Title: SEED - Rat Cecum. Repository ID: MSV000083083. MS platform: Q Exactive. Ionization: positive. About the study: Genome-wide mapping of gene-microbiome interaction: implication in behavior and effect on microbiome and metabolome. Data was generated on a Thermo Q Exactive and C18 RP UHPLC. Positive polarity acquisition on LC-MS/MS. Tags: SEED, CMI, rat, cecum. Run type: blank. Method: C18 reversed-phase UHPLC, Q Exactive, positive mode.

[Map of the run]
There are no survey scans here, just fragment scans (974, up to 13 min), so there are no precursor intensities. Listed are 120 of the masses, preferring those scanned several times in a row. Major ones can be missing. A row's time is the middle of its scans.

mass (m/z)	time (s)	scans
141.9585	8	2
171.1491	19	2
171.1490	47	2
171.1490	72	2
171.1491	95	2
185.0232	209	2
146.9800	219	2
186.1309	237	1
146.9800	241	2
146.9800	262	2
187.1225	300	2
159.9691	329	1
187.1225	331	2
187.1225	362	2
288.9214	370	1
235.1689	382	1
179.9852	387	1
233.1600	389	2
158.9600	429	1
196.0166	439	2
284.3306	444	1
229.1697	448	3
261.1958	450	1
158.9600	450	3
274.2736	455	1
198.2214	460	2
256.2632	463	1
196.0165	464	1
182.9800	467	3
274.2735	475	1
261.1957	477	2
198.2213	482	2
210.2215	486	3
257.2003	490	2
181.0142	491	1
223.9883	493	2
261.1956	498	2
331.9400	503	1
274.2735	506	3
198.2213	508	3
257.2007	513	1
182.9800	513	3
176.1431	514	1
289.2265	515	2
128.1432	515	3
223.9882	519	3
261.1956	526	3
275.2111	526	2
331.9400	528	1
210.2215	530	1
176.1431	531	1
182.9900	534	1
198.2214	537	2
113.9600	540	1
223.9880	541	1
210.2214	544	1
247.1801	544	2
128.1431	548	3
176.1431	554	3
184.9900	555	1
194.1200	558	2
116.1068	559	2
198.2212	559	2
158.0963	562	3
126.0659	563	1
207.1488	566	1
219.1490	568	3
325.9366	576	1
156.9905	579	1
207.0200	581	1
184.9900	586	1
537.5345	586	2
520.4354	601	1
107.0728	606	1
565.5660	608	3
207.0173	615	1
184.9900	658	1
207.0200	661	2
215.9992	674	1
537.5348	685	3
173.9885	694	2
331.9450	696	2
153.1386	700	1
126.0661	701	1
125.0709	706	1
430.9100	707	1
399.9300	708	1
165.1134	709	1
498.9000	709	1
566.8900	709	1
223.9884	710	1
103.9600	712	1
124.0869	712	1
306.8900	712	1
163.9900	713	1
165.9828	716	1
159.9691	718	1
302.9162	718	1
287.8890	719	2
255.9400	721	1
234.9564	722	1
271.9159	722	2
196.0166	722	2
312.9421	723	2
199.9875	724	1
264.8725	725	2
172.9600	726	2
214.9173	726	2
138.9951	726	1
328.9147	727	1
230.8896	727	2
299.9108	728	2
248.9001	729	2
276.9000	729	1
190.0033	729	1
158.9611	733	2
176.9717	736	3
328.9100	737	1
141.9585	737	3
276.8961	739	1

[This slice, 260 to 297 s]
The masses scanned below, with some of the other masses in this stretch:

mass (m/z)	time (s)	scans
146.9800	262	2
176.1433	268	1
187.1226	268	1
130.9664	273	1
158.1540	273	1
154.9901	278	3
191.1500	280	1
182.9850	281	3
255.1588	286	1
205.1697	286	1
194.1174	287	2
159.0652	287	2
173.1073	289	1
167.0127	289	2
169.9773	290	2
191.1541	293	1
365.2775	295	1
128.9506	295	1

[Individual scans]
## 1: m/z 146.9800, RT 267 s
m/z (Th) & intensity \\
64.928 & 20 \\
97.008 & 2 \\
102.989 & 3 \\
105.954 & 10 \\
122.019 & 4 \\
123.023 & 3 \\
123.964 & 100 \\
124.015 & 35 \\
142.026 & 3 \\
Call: Likely inorganic or metal-containing ion. A better scan would help confirm this. Confidence 0.78.

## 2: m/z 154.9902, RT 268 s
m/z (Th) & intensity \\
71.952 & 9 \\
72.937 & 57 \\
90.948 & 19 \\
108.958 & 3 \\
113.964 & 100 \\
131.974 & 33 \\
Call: Likely inorganic or metal-containing ion. Confidence 0.80.

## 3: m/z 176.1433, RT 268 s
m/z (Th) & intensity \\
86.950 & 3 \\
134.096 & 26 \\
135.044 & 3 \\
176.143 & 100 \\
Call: Composition C12H18N+; not identified further. Confidence 0.99.
Annotated peaks:
  m/z 176.143 precursor
  m/z 134.096 C9H12N+ (loss of C3H6)

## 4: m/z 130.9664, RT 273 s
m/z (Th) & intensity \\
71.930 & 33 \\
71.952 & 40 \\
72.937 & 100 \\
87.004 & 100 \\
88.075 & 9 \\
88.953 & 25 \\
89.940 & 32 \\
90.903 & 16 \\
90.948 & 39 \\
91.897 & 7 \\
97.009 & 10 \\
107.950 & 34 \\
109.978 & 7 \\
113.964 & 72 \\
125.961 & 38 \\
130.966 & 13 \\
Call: Probably not a sample metabolite as such: iron adduct ion, FeC2H5NO2+. Confidence 0.97.

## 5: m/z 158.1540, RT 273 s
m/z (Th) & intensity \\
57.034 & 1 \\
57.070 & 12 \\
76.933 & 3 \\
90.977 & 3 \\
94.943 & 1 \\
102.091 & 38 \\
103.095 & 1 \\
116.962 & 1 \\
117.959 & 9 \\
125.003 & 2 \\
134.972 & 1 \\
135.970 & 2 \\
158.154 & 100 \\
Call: Ion C9H20NO+, likely [M+H]+ of C9H19NO; structure open. A better scan would help confirm this. Confidence 0.92.
Annotated peaks:
  m/z 158.154 precursor
  m/z 102.091 C5H12NO+ (loss of C4H8)
  m/z 57.070 C4H9+ (loss of C5H11NO)

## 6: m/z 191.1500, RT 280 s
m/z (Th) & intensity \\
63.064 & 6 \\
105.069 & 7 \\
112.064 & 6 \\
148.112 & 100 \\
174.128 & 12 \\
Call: No confident formula. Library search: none.

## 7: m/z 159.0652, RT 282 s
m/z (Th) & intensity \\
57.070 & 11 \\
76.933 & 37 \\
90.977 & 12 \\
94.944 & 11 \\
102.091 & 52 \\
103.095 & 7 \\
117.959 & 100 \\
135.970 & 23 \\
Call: Likely inorganic or metal-containing ion. A better scan would help confirm this. Confidence 0.78.

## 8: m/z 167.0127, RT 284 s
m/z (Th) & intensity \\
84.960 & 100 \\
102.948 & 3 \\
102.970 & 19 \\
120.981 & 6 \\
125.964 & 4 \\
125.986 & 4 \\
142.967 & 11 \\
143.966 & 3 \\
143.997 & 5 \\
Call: Likely inorganic or metal-containing ion. Confidence 0.80.

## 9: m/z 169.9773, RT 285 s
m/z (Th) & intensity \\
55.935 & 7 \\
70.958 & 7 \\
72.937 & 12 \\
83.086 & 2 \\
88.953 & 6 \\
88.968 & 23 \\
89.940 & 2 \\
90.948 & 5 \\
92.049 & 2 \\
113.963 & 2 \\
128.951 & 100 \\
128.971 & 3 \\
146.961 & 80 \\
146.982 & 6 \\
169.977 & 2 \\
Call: Likely inorganic or metal-containing ion. Confidence 0.80.

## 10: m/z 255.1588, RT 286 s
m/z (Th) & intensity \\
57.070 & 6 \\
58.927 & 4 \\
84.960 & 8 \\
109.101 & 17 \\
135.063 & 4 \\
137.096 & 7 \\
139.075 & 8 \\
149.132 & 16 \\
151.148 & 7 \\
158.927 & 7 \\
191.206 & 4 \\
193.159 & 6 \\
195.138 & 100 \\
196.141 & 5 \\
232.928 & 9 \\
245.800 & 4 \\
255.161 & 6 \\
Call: Ion C14H23O4+, likely [M+H]+ of C14H22O4; structure open. Confidence 0.88.
Annotated peaks:
  m/z 255.161 precursor
  m/z 195.138 C12H19O2+ (loss of C2H4O2)
  m/z 193.159 C13H21O+ (loss of CH2O3)
  m/z 151.148 C11H19+ (loss of C3H4O4)
  m/z 149.132 C11H17+ (loss of C3H6O4)
  m/z 139.075 C8H11O2+ (loss of C6H12O2)
  m/z 137.096 C9H13O+ (loss of C5H10O3)
  m/z 109.101 C8H13+ (loss of C6H10O4)
  m/z 57.070 C4H9+ (loss of C10H14O4)

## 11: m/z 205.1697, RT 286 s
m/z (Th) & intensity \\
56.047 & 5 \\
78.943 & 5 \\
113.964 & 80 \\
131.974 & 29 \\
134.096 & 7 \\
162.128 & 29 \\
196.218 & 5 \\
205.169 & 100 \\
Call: Tentative composition C13H21N2+. This ion alone may not settle the call.

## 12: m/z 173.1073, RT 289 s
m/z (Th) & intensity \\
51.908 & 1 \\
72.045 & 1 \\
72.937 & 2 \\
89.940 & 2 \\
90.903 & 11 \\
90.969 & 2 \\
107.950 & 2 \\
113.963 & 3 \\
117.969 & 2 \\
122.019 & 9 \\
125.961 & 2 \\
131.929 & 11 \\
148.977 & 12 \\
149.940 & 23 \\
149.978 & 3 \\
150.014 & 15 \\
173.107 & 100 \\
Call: Composition C11H13N2+; not identified further. A better scan would help confirm this.

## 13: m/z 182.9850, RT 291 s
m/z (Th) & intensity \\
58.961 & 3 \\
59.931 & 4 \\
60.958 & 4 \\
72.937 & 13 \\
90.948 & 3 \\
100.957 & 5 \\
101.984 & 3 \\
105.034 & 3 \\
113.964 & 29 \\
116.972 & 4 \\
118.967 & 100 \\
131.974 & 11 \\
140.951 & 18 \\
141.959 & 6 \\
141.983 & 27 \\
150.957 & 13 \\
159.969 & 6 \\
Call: Likely inorganic or metal-containing ion. Confidence 0.80.

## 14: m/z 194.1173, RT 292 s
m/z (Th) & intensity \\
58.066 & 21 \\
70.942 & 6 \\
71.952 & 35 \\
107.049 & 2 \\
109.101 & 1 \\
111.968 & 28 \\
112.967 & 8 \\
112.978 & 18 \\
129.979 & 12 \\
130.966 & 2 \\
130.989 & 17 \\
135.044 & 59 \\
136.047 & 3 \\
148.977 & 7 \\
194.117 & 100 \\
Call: Ion C11H16NO2+, likely [M]+ of C11H16NO2; structure open.

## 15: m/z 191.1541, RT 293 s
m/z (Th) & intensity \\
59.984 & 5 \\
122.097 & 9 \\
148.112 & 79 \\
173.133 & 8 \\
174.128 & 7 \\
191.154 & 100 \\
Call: Ion C12H19N2+, likely [M+H]+ of C12H18N2; structure open. Confidence 0.93.
Chance of each structure for C12H18N2 [M+H]+:
  1-(2,3-dimethylphenyl)piperazine, Cc1cccc(N2CCNCC2)c1C, p=18%
  1-(3,4-dimethylphenyl)piperazine, Cc1ccc(N2CCNCC2)cc1C, p=11%
  1-(3,5-dimethylphenyl)piperazine, Cc1cc(C)cc(N2CCNCC2)c1, p=10%
  not listed, p=61%
Annotated peaks:
  m/z 191.154 precursor
  m/z 174.128 C12H16N+ (loss of NH3)
  m/z 148.112 C10H14N+ (loss of C2H5N)
  m/z 122.097 C8H12N+ (loss of C4H7N)

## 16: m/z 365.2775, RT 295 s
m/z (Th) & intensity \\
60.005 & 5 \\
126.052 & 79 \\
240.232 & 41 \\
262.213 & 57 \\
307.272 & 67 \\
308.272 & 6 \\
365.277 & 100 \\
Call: Lauramidopropyl betaine, CCCCCCCCCCCC(=O)NCCC[N+](C)(C)CC(=O)[O-] or a close isomer (C19H38N2O3, [M+Na]+). Confidence 0.94.
Annotated peaks:
  m/z 365.277 precursor
  m/z 307.272 C17H36N2NaO+ (loss of C2H2O2)
  m/z 262.213 C15H29NNaO+ (loss of C4H9NO2)
  m/z 240.232 C15H30NO+ (loss of C4H8NNaO2)
  m/z 126.052 C4H9NNaO2+

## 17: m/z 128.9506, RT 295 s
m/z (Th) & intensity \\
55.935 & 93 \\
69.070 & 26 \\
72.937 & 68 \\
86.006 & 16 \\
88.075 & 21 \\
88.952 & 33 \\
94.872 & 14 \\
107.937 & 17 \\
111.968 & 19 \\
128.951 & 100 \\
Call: Probably not a sample metabolite as such: iron adduct ion, FeC2H3NO2+. Confidence 0.97.

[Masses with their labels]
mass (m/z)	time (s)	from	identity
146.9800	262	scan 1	probably an inorganic or metal-containing ion
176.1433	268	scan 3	C12H18N+
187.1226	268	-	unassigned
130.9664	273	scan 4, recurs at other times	probably an iron adduct ion (perhaps background, or a peak's tail)
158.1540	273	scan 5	probably C9H19NO [M+H]+
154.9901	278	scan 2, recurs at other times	probably an inorganic or metal-containing ion (perhaps background, or a peak's tail)
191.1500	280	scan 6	unassigned
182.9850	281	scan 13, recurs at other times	probably an inorganic or metal-containing ion (perhaps background, or a peak's tail)
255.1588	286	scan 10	probably C14H22O4 [M+H]+
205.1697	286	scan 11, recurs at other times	tentatively C13H21N2+ (perhaps background, or a peak's tail)
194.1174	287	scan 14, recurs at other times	probably C11H16NO2 [M]+ (perhaps background, or a peak's tail)
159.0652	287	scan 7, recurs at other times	probably an inorganic or metal-containing ion (perhaps background, or a peak's tail)
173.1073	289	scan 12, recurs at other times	probably C11H13N2+ (perhaps background, or a peak's tail)
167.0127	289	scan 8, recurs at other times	probably an inorganic or metal-containing ion (perhaps background, or a peak's tail)
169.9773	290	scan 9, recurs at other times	probably an inorganic or metal-containing ion (perhaps background, or a peak's tail)
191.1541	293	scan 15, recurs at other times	probably C12H18N2 [M+H]+ (perhaps background, or a peak's tail)
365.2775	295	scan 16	Lauramidopropyl betaine or an isomer, C19H38N2O3 [M+Na]+, usually a lab contaminant
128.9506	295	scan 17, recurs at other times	probably an iron adduct ion (perhaps background, or a peak's tail)